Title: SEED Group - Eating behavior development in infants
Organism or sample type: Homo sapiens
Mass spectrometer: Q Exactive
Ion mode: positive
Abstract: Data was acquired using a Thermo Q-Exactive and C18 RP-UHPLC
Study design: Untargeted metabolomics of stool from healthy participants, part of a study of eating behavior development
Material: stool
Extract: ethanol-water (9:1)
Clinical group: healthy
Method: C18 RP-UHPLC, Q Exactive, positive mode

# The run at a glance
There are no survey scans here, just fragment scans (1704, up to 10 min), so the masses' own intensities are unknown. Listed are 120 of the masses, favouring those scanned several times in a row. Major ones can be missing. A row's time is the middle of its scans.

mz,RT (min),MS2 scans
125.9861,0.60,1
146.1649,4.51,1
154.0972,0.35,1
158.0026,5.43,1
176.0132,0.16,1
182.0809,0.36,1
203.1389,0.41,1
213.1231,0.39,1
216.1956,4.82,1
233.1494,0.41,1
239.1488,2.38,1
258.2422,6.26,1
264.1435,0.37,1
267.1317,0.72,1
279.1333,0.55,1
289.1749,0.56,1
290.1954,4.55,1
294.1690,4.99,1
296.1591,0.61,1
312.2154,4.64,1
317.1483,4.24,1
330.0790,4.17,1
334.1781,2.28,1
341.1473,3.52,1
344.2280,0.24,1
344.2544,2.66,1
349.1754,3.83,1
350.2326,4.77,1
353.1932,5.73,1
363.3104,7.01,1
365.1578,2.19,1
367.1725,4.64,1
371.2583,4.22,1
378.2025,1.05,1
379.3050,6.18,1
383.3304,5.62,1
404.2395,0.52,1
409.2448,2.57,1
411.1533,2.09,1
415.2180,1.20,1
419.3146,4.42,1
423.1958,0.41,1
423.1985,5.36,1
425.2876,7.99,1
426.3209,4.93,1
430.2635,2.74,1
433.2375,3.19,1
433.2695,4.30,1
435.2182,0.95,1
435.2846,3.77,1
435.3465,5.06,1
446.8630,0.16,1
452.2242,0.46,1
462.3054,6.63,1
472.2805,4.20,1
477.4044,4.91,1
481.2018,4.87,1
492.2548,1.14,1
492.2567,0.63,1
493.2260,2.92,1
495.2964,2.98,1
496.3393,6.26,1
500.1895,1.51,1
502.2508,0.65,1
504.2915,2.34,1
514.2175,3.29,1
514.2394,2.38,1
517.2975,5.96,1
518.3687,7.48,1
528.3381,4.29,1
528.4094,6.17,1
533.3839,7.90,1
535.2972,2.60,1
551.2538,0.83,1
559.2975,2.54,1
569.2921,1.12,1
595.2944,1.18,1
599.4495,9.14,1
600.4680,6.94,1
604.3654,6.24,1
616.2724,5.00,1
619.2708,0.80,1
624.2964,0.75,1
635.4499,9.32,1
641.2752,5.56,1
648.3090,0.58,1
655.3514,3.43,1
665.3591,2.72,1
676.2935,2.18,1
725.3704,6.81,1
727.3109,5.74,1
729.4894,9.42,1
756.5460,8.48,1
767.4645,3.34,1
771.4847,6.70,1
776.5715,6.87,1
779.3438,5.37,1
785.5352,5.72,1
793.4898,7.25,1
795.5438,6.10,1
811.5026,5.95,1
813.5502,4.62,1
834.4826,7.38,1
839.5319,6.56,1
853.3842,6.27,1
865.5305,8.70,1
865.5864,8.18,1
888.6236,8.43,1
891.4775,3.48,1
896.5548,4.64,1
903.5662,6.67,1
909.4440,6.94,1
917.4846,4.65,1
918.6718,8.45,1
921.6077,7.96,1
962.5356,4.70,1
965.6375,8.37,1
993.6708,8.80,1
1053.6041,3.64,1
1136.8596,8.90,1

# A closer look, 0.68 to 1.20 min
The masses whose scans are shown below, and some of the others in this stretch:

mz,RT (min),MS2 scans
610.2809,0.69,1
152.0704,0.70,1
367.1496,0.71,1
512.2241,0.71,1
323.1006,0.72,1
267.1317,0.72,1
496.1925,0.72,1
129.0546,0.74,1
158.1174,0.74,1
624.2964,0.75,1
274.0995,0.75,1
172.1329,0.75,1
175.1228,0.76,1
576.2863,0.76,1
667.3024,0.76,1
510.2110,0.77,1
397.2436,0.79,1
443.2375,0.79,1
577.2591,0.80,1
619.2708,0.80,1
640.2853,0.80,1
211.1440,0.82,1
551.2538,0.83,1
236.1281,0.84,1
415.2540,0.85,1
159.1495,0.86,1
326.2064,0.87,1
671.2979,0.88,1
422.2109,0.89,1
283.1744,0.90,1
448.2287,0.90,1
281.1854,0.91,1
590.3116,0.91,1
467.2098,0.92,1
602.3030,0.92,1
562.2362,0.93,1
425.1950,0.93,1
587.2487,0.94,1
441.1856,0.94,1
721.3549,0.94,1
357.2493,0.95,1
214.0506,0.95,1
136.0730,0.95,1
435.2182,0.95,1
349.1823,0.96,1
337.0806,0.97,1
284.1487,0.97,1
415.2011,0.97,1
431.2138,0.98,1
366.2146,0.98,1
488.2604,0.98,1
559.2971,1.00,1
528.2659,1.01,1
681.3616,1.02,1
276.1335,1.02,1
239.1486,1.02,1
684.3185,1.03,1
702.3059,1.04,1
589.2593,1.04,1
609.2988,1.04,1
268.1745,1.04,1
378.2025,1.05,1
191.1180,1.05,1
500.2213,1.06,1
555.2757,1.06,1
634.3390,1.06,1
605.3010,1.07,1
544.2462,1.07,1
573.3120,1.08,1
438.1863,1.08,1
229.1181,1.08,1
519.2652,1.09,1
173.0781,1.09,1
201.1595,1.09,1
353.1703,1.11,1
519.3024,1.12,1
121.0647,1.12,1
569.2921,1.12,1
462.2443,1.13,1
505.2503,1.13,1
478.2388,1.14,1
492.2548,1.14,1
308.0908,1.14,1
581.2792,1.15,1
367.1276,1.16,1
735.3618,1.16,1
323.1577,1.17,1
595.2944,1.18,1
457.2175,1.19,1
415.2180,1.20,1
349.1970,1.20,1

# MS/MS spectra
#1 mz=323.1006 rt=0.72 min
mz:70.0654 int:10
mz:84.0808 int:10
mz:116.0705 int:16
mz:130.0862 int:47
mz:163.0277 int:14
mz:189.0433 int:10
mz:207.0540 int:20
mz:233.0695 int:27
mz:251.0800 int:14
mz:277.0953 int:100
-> Precursor loses CH2O2 to 277.0953. Low-mass fragments fit 130.0862 C6H12NO2+, 116.0705 C5H10NO2+, 84.0808 C5H10N+, 70.0654 C4H8N+.

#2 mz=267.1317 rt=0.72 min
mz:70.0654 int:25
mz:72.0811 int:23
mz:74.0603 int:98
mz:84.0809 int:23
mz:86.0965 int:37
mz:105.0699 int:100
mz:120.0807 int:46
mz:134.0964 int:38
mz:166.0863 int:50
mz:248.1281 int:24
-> Low-mass fragments fit 86.0965 C5H12N+, 84.0809 C5H10N+, 74.0603 C3H8NO+, 72.0811 C4H10N+, 70.0654 C4H8N+. Commonly read as 86.0965 (leucine or isoleucine immonium), 84.0809 (lysine or pipecolate immonium), 70.0654 (proline immonium), though other structures fit.

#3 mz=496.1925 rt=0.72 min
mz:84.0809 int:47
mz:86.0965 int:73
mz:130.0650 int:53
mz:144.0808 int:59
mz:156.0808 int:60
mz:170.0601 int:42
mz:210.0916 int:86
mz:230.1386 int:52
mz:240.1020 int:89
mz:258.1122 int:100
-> C22H30N3O10+; most likely C22H29N3O10 as [M+H]+. No structure assigned.
Structure candidates for C22H29N3O10 [M+H]+, most likely first: NC(Cc1cn(C2OC(CO)C(O)C(O)C2O)c2ccccc12)C(=O)NC(CCC(=O)O)C(=O)O (in silico) (0.11); none of these (0.89)
Peaks: m/z 258.1122 C15H16NO3+; m/z 240.1020 C15H14NO2+; m/z 230.1386 C11H20NO4+; m/z 210.0916 C14H12NO+; m/z 170.0601 C11H8NO+; m/z 156.0808 C11H10N+; m/z 144.0808 C10H10N+; m/z 130.0650 C9H8N+; m/z 86.0965 C5H12N+; m/z 84.0809 C5H10N+

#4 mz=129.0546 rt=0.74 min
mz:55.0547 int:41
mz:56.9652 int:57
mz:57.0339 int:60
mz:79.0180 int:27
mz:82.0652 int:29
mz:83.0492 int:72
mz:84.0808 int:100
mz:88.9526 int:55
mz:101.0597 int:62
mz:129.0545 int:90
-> Precursor loses CO to 101.0597, CH2O2 to 83.0492, C2H2O3 to 55.0547. Low-mass fragments fit 101.0597 C5H9O2+, 83.0492 C5H7O+, 57.0339 C3H5O+, 55.0547 C4H7+.

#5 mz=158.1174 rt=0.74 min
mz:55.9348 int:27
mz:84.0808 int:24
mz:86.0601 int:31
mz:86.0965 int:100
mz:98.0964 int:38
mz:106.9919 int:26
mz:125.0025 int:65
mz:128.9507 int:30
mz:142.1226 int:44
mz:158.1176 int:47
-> C8H16NO2+; most likely C8H15NO2 as [M+H]+. No structure assigned.
Peaks: m/z 158.1176 C8H16NO2+ (precursor); m/z 98.0964 C6H12N+; m/z 86.0965 C5H12N+; m/z 86.0601 C4H8NO+; m/z 84.0808 C5H10N+

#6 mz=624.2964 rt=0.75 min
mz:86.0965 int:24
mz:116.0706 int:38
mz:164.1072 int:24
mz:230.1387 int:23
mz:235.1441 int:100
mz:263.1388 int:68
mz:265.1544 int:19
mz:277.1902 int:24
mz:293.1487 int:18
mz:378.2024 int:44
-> Low-mass fragments fit 164.1072 C10H14NO+, 116.0706 C5H10NO2+, 86.0965 C5H12N+. Commonly read as 86.0965 (leucine or isoleucine immonium), though other structures fit.

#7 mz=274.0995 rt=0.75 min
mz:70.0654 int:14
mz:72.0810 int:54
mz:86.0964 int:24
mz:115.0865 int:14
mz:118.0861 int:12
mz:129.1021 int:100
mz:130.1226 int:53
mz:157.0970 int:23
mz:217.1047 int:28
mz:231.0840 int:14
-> Low-mass fragments fit 118.0861 C5H12NO2+, 115.0865 C5H11N2O+, 72.0810 C4H10N+, 70.0654 C4H8N+.

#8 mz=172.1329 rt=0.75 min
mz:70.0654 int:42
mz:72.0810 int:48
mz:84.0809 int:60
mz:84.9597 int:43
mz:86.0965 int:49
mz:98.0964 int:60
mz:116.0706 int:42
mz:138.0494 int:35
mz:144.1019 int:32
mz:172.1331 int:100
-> C9H18NO2+; most likely C9H17NO2 as [M+H]+. No structure assigned.
Peaks: m/z 172.1331 C9H18NO2+ (precursor); m/z 144.1019 C7H14NO2+; m/z 116.0706 C5H10NO2+; m/z 98.0964 C6H12N+; m/z 86.0965 C5H12N+; m/z 84.0809 C5H10N+; m/z 72.0810 C4H10N+; m/z 70.0654 C4H8N+

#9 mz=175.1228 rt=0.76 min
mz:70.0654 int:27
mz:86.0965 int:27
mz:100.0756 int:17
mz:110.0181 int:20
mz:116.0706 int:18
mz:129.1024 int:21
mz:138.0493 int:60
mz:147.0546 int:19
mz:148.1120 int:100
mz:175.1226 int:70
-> The ion is C11H15N2+. Much of the strong signal is not assigned to this ion.

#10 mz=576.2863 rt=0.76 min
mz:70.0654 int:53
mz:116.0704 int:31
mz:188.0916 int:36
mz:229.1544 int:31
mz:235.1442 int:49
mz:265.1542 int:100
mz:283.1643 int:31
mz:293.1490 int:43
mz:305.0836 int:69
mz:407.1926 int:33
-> Low-mass fragments fit 116.0704 C5H10NO2+, 70.0654 C4H8N+. Commonly read as 70.0654 (proline immonium), though other structures fit.

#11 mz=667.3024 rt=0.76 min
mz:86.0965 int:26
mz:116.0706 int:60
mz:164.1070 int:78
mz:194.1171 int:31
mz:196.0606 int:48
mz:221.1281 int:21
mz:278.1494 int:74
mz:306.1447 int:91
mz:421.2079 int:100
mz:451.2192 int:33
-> Low-mass fragments fit 164.1070 C10H14NO+, 116.0706 C5H10NO2+, 86.0965 C5H12N+. Commonly read as 86.0965 (leucine or isoleucine immonium), though other structures fit.

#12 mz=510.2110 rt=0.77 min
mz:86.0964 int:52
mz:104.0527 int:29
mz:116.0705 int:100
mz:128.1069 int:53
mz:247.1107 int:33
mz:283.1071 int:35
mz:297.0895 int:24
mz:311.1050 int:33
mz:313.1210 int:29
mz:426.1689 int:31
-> C20H36N3O10S+; most likely C20H35N3O10S as [M+H]+. No structure assigned.
Structure candidates for C20H35N3O10S [M+H]+, most likely first: CSCCC(NC(=O)C(NCC(=O)C(O)C(O)C(O)CO)C(C)O)C(=O)N1CCCC1C(=O)O (in silico) (0.15); none of these (0.85)
Peaks: m/z 426.1689 C19H28N3O6S+; m/z 313.1210 C14H21N2O4S+; m/z 128.1069 C7H14NO+; m/z 116.0705 C5H10NO2+; m/z 104.0527 C4H10NS+; m/z 86.0964 C5H12N+

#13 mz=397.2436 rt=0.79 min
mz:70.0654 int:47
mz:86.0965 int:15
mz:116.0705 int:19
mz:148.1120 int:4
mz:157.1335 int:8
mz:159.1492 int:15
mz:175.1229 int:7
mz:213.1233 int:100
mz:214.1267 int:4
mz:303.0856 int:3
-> C19H33N4O5+; most likely C19H32N4O5 as [M+H]+. No structure assigned. Likely class: Polypeptides.
Structure candidates for C19H32N4O5 [M+H]+, most likely first: CC(C)CC(NC(=O)C(C)N)C(=O)N1CCCC1C(=O)N1CCCC1C(=O)O (in silico) (0.09); CCC(C)C(NC(=O)C(C)N)C(=O)N1CCCC1C(=O)N1CCCC1C(=O)O (in silico) (0.07); CC(C)CC(N)C(=O)NC(C)C(=O)N1CCCC1C(=O)N1CCCC1C(=O)O (in silico) (0.03); none of these (0.81)
Peaks: m/z 213.1233 C10H17N2O3+; m/z 175.1229 C11H15N2+; m/z 159.1492 C8H19N2O+; m/z 157.1335 C8H17N2O+; m/z 116.0705 C5H10NO2+; m/z 86.0965 C5H12N+; m/z 70.0654 C4H8N+

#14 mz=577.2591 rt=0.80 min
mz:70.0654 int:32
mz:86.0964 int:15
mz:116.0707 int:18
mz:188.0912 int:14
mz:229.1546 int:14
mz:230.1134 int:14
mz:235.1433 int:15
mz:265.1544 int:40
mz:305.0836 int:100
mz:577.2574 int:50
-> Low-mass fragments fit 116.0707 C5H10NO2+, 86.0964 C5H12N+, 70.0654 C4H8N+. Commonly read as 86.0964 (leucine or isoleucine immonium), 70.0654 (proline immonium), though other structures fit.

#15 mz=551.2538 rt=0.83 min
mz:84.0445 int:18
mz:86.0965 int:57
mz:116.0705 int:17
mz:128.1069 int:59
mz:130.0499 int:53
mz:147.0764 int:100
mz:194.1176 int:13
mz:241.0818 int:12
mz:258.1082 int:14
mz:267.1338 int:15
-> Ranked ion formulas (unconfirmed): C34H35N2O5+ 0.25. Low-mass fragments fit 147.0764 C5H11N2O3+, 130.0499 C5H8NO3+, 128.1069 C7H14NO+, 116.0705 C5H10NO2+, 86.0965 C5H12N+, 84.0445 C4H6NO+. Commonly read as 86.0965 (leucine or isoleucine immonium), 84.0445 (glutamate or glutamine fragment), though other structures fit.

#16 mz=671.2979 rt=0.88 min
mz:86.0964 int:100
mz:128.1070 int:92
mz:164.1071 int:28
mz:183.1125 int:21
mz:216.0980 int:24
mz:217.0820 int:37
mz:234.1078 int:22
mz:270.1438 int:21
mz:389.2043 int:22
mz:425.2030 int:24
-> Low-mass fragments fit 164.1071 C10H14NO+, 128.1070 C7H14NO+, 86.0964 C5H12N+. Commonly read as 86.0964 (leucine or isoleucine immonium), though other structures fit.

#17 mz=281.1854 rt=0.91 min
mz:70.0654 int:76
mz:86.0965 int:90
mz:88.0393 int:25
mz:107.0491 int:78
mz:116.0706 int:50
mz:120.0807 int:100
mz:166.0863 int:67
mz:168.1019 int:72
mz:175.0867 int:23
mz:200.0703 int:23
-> Best ion formula, uncertain: C15H25N2O3+.
Peaks: m/z 168.1019 C9H14NO2+; m/z 166.0863 C9H12NO2+; m/z 120.0807 C8H10N+; m/z 116.0706 C5H10NO2+; m/z 107.0491 C7H7O+; m/z 88.0393 C3H6NO2+; m/z 86.0965 C5H12N+; m/z 70.0654 C4H8N+

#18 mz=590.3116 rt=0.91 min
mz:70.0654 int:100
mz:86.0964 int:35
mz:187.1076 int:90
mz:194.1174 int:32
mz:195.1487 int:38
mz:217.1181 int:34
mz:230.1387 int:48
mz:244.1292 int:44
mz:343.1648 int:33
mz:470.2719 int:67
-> Low-mass fragments fit 86.0964 C5H12N+, 70.0654 C4H8N+. Commonly read as 86.0964 (leucine or isoleucine immonium), 70.0654 (proline immonium), though other structures fit.

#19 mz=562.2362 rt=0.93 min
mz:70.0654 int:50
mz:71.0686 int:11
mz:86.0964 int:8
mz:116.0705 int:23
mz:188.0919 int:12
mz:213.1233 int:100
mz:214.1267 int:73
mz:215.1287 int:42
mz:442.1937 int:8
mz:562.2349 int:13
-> C25H37N3NaO10+; most likely C25H37N3O10 as [M+Na]+. No structure assigned. Likely class: Carboxylic acids and derivatives.
Structure candidates for C25H37N3O10 [M+Na]+, most likely first: CC(C)C(NCC(=O)C(O)C(O)C(O)CO)C(=O)NC(Cc1ccc(O)cc1)C(=O)N1CCCC1C(=O)O (in silico) (0.11); none of these (0.89)
Peaks: m/z 562.2349 C25H37N3NaO10+ (precursor); m/z 442.1937 C21H29N3NaO6+; m/z 215.1287 C11H19O4+; m/z 213.1233 C10H17N2O3+; m/z 188.0919 C8H14NO4+; m/z 116.0705 C5H10NO2+; m/z 86.0964 C5H12N+; m/z 70.0654 C4H8N+

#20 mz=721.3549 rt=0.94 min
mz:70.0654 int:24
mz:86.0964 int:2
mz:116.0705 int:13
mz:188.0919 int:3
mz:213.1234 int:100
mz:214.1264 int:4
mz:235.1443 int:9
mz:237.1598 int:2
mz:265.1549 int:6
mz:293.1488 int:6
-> Ranked ion formulas (unconfirmed): C36H53N2O13+ 0.08. Low-mass fragments fit 116.0705 C5H10NO2+, 70.0654 C4H8N+. Commonly read as 70.0654 (proline immonium), though other structures fit.

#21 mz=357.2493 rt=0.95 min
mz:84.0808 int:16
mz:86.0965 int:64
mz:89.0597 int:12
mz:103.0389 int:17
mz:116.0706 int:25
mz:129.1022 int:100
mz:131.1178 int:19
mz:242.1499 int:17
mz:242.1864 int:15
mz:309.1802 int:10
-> C17H33N4O4+; most likely C17H32N4O4 as [M+H]+. No structure assigned.
Peaks: m/z 242.1864 C12H24N3O2+; m/z 242.1499 C11H20N3O3+; m/z 131.1178 C6H15N2O+; m/z 129.1022 C6H13N2O+; m/z 116.0706 C5H10NO2+; m/z 103.0389 C4H7O3+; m/z 86.0965 C5H12N+; m/z 84.0808 C5H10N+

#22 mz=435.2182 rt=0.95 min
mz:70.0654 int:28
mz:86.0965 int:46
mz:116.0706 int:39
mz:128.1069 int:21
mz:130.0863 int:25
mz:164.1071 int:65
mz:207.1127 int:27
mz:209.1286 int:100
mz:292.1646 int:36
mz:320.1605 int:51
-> Low-mass fragments fit 164.1071 C10H14NO+, 130.0863 C6H12NO2+, 128.1069 C7H14NO+, 116.0706 C5H10NO2+, 86.0965 C5H12N+, 70.0654 C4H8N+. Commonly read as 86.0965 (leucine or isoleucine immonium), 70.0654 (proline immonium), though other structures fit.

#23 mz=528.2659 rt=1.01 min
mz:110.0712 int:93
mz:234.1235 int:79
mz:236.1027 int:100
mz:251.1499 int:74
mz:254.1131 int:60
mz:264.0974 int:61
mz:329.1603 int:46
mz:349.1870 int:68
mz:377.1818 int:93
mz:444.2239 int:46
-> C23H38N5O9+; most likely C23H37N5O9 as [M+H]+. No structure assigned.
Structure candidates for C23H37N5O9 [M+H]+, most likely first: CC(C)CC(NC(=O)C(Cc1cnc[nH]1)NCC(=O)C(O)C(O)C(O)CO)C(=O)N1CCCC1C(=O)O (in silico) (0.15); CCC(C)C(NC(=O)C(Cc1cnc[nH]1)NCC(=O)C(O)C(O)C(O)CO)C(=O)N1CCCC1C(=O)O (in silico) (0.05); none of these (0.80)
Peaks: m/z 329.1603 C16H25O7+; m/z 264.0974 C12H14N3O4+; m/z 254.1131 C11H16N3O4+; m/z 236.1027 C11H14N3O3+; m/z 234.1235 C12H16N3O2+; m/z 110.0712 C5H8N3+

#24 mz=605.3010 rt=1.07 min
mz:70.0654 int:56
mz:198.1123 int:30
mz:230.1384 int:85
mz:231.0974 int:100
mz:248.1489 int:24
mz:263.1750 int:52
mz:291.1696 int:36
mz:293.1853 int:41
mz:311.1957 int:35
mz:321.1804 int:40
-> C26H45N4O12+; most likely C26H44N4O12 as [M+H]+. No structure assigned.
Peaks: m/z 321.1804 C17H25N2O4+; m/z 311.1957 C16H27N2O4+; m/z 293.1853 C16H25N2O3+; m/z 291.1696 C16H23N2O3+; m/z 263.1750 C15H23N2O2+; m/z 248.1489 C11H22NO5+; m/z 231.0974 C9H15N2O5+; m/z 230.1384 C11H20NO4+; m/z 198.1123 C10H16NO3+; m/z 70.0654 C4H8N+

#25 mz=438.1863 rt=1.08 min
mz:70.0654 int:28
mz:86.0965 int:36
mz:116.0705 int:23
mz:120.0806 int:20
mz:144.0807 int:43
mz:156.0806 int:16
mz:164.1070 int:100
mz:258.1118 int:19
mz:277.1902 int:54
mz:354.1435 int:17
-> Best ion formula, uncertain: C20H28N3O8+. This scan alone may not settle the call.
Peaks: m/z 354.1435 C19H20N3O4+; m/z 277.1902 C16H25N2O2+; m/z 258.1118 C15H16NO3+; m/z 164.1070 C10H14NO+; m/z 156.0806 C11H10N+; m/z 144.0807 C10H10N+; m/z 120.0806 C8H10N+; m/z 116.0705 C5H10NO2+; m/z 86.0965 C5H12N+; m/z 70.0654 C4H8N+

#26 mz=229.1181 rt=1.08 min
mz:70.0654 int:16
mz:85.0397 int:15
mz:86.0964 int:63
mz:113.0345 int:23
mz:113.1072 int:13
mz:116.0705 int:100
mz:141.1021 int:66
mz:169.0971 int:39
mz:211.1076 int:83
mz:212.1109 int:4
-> C10H17N2O4+; most likely C10H16N2O4 as [M+H]+. No structure assigned.
Structure candidates for C10H16N2O4 [M+H]+, most likely first: CC(C)CC1NC(=O)C(CC(=O)O)NC1=O (0.17); 2-(5-butan-2-yl-3,6-dioxopiperazin-2-yl)acetic acid, CCC(C)C1NC(=O)C(CC(=O)O)NC1=O (in silico) (0.04); none of these (0.79)
Peaks: m/z 211.1076 C10H15N2O3+; m/z 169.0971 C8H13N2O2+; m/z 141.1021 C7H13N2O+; m/z 116.0705 C5H10NO2+; m/z 113.1072 C6H13N2+; m/z 113.0345 C4H5N2O2+; m/z 86.0964 C5H12N+; m/z 85.0397 C3H5N2O+; m/z 70.0654 C4H8N+

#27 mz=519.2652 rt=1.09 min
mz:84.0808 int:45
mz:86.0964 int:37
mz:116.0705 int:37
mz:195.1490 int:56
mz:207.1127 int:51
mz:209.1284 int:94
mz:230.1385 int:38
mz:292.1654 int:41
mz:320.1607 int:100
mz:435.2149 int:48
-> Best ion formula, uncertain: C22H39N4O10+. This ion alone may not settle the call.
Peaks: m/z 320.1607 C18H24O5+•; m/z 292.1654 C15H22N3O3+; m/z 230.1385 C11H20NO4+; m/z 209.1284 C11H17N2O2+; m/z 207.1127 C11H15N2O2+; m/z 195.1490 C11H19N2O+; m/z 116.0705 C5H10NO2+; m/z 86.0964 C5H12N+; m/z 84.0808 C5H10N+

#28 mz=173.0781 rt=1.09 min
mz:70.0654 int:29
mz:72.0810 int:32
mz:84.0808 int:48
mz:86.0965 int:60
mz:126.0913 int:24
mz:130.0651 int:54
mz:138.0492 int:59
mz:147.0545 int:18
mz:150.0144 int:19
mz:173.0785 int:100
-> Low-mass fragments fit 70.0654 C4H8N+. Commonly read as 70.0654 (proline immonium), though other structures fit.

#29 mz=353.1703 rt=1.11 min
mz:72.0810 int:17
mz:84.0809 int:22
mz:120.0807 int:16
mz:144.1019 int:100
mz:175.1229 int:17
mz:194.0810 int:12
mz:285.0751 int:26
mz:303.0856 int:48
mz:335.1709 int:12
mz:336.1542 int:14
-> C17H25N2O6+; most likely C17H24N2O6 as [M+H]+. No structure assigned. Likely class: Carboxylic acids and derivatives.
Peaks: m/z 194.0810 C10H12NO3+; m/z 175.1229 C11H15N2+; m/z 144.1019 C7H14NO2+; m/z 120.0807 C8H10N+; m/z 84.0809 C5H10N+; m/z 72.0810 C4H10N+

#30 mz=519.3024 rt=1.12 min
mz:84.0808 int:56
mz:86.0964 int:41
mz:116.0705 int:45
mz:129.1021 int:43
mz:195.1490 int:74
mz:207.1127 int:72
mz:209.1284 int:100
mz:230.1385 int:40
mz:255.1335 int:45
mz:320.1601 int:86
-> C23H43N4O9+; most likely C23H42N4O9 as [M+H]+. No structure assigned. This scan alone may not settle the call.
Peaks: m/z 255.1335 C12H19N2O4+; m/z 230.1385 C11H20NO4+; m/z 209.1284 C11H17N2O2+; m/z 207.1127 C11H15N2O2+; m/z 195.1490 C11H19N2O+; m/z 129.1021 C6H13N2O+; m/z 116.0705 C5H10NO2+; m/z 86.0964 C5H12N+; m/z 84.0808 C5H10N+

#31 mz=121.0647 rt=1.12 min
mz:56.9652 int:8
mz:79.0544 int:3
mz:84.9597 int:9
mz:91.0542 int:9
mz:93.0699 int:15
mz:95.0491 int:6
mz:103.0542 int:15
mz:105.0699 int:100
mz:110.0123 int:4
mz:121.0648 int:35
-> The ion is C8H9O+.

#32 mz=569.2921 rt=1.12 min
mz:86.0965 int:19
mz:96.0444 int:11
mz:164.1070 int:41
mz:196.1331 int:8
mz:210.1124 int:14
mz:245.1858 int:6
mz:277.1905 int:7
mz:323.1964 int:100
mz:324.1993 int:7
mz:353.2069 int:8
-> Low-mass fragments fit 164.1070 C10H14NO+, 96.0444 C5H6NO+, 86.0965 C5H12N+. Commonly read as 86.0965 (leucine or isoleucine immonium), though other structures fit.

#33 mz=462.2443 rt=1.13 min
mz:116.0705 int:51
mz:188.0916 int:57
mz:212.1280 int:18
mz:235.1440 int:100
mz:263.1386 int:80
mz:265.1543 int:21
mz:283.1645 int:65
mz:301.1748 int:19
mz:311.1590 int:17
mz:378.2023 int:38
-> C20H36N3O9+; most likely C20H35N3O9 as [M+H]+. No structure assigned.
Structure candidates for C20H35N3O9 [M+H]+, most likely first: CC(C)CC(NC(=O)C(C)NCC(=O)C(O)C(O)C(O)CO)C(=O)N1CCCC1C(=O)O (in silico) (0.07); CCC(C)C(NC(=O)C(C)NCC(=O)C(O)C(O)C(O)CO)C(=O)N1CCCC1C(=O)O (in silico) (0.05); none of these (0.88)
Peaks: m/z 378.2023 C19H28N3O5+; m/z 311.1590 C15H23N2O5+; m/z 301.1748 C14H25N2O5+; m/z 283.1645 C14H23N2O4+; m/z 265.1543 C14H21N2O3+; m/z 235.1440 C13H19N2O2+; m/z 212.1280 C11H18NO3+; m/z 188.0916 C8H14NO4+; m/z 116.0705 C5H10NO2+

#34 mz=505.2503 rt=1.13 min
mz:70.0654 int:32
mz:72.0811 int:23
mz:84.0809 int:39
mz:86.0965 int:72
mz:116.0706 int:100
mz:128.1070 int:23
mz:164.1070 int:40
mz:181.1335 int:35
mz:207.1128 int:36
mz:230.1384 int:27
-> Ranked ion formulas (unconfirmed): C21H37N4O10+ 0.10. Low-mass fragments fit 164.1070 C10H14NO+, 128.1070 C7H14NO+, 116.0706 C5H10NO2+, 86.0965 C5H12N+, 84.0809 C5H10N+, 72.0811 C4H10N+, 70.0654 C4H8N+. Commonly read as 86.0965 (leucine or isoleucine immonium), 84.0809 (lysine or pipecolate immonium), 70.0654 (proline immonium), though other structures fit.

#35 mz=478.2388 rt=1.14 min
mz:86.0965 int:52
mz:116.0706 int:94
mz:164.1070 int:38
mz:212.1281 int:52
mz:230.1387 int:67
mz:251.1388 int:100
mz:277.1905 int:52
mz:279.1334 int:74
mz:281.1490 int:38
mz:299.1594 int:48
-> C20H36N3O10+; most likely C20H35N3O10 as [M+H]+. No structure assigned.
Structure candidates for C20H35N3O10 [M+H]+, most likely first: CC(C)CC(NC(=O)C(CO)NCC(=O)C(O)C(O)C(O)CO)C(=O)N1CCCC1C(=O)O (in silico) (0.07); CCC(C)C(NC(=O)C(CO)NCC(=O)C(O)C(O)C(O)CO)C(=O)N1CCCC1C(=O)O (in silico) (0.03); none of these (0.90)
Peaks: m/z 299.1594 C14H23N2O5+; m/z 281.1490 C14H21N2O4+; m/z 277.1905 C16H25N2O2+; m/z 251.1388 C13H19N2O3+; m/z 230.1387 C11H20NO4+; m/z 212.1281 C11H18NO3+; m/z 164.1070 C10H14NO+; m/z 116.0706 C5H10NO2+; m/z 86.0965 C5H12N+

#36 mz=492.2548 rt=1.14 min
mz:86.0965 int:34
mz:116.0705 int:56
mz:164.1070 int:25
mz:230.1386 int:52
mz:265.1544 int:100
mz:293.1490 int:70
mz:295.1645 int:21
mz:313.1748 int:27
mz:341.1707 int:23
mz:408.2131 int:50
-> C21H38N3O10+; most likely C21H37N3O10 as [M+H]+. No structure assigned. Likely class: Carboxylic acids and derivatives.
Structure candidates for C21H37N3O10 [M+H]+, most likely first: CC(C)CC(NCC(=O)C(O)C(O)C(O)CO)C(=O)NC(C(=O)N1CCCC1C(=O)O)C(C)O (in silico) (0.09); CCC(C)C(NCC(=O)C(O)C(O)C(O)CO)C(=O)NC(C(=O)N1CCCC1C(=O)O)C(C)O (in silico) (0.05); none of these (0.86)
Peaks: m/z 408.2131 C20H30N3O6+; m/z 341.1707 C16H25N2O6+; m/z 313.1748 C15H25N2O5+; m/z 295.1645 C15H23N2O4+; m/z 265.1544 C14H21N2O3+; m/z 230.1386 C11H20NO4+; m/z 164.1070 C10H14NO+; m/z 116.0705 C5H10NO2+; m/z 86.0965 C5H12N+

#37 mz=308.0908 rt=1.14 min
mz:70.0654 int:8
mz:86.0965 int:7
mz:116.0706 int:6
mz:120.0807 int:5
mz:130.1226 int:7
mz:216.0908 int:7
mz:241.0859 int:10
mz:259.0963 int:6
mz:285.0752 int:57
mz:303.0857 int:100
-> Low-mass fragments fit 130.1226 C7H16NO+, 120.0807 C8H10N+, 116.0706 C5H10NO2+, 86.0965 C5H12N+, 70.0654 C4H8N+.

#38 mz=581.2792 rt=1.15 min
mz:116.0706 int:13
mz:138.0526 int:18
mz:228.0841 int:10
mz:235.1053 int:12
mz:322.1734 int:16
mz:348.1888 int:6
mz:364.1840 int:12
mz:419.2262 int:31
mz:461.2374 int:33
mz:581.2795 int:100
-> C25H42N4NaO10+; most likely C25H42N4O10 as [M+Na]+. No structure assigned.
Peaks: m/z 581.2795 C25H42N4NaO10+ (precursor); m/z 419.2262 C19H32N4NaO5+; m/z 364.1840 C16H27N3NaO5+; m/z 348.1888 C16H27N3NaO4+; m/z 322.1734 C14H25N3NaO4+; m/z 235.1053 C10H16N2NaO3+; m/z 228.0841 C8H15NNaO5+; m/z 138.0526 C5H9NNaO2+; m/z 116.0706 C5H10NO2+

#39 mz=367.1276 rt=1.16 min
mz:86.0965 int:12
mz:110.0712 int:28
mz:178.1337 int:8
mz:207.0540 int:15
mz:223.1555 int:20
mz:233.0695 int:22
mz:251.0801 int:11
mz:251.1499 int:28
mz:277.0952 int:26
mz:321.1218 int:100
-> Ranked ion formulas (unconfirmed): C12H23N4O7S+ 0.50. Top candidate: [M+H]+ of C12H22N4O7S. Under C12H23N4O7S+: assigned product ions: 321.1218 C11H21N4O5S+, 277.0952 C9H17N4O4S+, 251.0801 C7H15N4O4S+, 233.0695 C7H13N4O3S+, 223.1555 C11H19N4O+, 207.0540 C5H11N4O3S+, 178.1337 C10H16N3+, 110.0712 C5H8N3+, 86.0965 C5H12N+. Precursor loses CH2O2 to 321.1218.

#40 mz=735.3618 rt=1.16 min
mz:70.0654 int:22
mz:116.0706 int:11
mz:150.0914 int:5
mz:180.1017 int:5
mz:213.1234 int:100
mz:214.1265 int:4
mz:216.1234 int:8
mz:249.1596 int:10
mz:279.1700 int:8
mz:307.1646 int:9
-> Low-mass fragments fit 116.0706 C5H10NO2+, 70.0654 C4H8N+. Commonly read as 70.0654 (proline immonium), though other structures fit.

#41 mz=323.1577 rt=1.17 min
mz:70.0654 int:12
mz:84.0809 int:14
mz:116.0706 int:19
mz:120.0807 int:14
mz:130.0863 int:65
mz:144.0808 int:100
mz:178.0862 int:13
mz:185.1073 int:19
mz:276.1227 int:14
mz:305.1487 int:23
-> Low-mass fragments fit 144.0808 C10H10N+, 130.0863 C6H12NO2+, 120.0807 C8H10N+, 116.0706 C5H10NO2+, 84.0809 C5H10N+, 70.0654 C4H8N+.

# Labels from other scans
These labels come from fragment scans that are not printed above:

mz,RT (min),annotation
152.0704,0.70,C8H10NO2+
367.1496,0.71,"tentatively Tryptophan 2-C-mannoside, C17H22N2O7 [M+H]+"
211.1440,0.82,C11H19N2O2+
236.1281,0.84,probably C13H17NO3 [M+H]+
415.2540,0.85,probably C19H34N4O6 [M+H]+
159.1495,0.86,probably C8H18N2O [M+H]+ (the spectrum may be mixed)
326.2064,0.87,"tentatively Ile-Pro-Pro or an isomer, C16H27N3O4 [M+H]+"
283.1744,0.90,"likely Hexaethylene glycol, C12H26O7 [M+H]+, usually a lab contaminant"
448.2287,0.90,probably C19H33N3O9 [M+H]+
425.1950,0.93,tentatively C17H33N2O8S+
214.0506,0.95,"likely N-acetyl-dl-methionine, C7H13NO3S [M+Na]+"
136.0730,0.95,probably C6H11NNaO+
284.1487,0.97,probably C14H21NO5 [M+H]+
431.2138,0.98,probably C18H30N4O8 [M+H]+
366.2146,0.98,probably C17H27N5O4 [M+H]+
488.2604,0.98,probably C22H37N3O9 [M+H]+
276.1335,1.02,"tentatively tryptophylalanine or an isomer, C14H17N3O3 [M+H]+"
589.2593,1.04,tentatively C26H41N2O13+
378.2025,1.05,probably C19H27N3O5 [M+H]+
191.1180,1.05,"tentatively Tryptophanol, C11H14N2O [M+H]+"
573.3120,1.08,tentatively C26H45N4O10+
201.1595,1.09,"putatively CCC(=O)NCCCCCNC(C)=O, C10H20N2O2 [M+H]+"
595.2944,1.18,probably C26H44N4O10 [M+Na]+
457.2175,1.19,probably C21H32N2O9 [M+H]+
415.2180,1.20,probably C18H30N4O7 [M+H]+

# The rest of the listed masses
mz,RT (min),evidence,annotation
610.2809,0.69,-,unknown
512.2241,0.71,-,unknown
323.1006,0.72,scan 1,unknown
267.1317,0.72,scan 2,unknown
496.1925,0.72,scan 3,probably C22H29N3O10 [M+H]+
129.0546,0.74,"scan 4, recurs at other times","unknown (perhaps background, or a peak's tail)"
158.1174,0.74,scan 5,probably C8H15NO2 [M+H]+
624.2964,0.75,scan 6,unknown
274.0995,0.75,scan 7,unknown
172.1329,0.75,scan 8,probably C9H17NO2 [M+H]+
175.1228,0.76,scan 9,probably C11H15N2+ (the spectrum may be mixed)
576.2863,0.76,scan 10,unknown
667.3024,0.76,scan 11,unknown
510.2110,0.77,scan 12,probably C20H35N3O10S [M+H]+
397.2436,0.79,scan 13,probably C19H32N4O5 [M+H]+
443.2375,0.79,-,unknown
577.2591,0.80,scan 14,unknown
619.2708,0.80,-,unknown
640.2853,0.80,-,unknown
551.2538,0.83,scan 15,unknown
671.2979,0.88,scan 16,unknown
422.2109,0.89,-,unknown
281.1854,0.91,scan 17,tentatively C15H25N2O3+
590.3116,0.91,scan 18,unknown
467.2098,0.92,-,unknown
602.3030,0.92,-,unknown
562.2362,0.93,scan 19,probably C25H37N3O10 [M+Na]+
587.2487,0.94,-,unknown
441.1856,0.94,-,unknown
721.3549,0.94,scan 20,unknown
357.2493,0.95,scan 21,probably C17H32N4O4 [M+H]+
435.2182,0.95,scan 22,unknown
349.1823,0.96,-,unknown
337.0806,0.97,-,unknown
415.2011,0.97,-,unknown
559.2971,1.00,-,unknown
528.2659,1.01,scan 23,probably C23H37N5O9 [M+H]+
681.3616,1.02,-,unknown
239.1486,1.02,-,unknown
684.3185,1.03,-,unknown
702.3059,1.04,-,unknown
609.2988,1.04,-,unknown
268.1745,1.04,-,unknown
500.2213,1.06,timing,probably [M+Na]+ of the molecule that gives 478.2388 (C20H35N3O10)
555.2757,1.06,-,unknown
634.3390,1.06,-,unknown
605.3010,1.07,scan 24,probably C26H44N4O12 [M+H]+
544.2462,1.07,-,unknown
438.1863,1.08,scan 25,tentatively C20H28N3O8+
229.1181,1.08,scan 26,probably C10H16N2O4 [M+H]+
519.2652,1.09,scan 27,tentatively C22H39N4O10+
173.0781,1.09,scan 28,unknown
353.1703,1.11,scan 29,probably C17H24N2O6 [M+H]+
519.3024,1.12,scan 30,probably C23H42N4O9 [M+H]+
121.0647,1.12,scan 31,probably C8H9O+
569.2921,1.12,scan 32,unknown
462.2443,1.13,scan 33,probably C20H35N3O9 [M+H]+
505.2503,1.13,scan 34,unknown
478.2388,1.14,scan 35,probably C20H35N3O10 [M+H]+
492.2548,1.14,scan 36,probably C21H37N3O10 [M+H]+
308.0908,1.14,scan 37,unknown
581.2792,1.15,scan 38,probably C25H42N4O10 [M+Na]+
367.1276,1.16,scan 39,unknown
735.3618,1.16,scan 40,unknown
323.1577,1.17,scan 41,unknown
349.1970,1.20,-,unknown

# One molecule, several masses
- At 1.14 min, 2 masses probably come from one molecule, C20H35N3O10: 478.2388 [M+H]+ and 500.2213 [M+Na]+.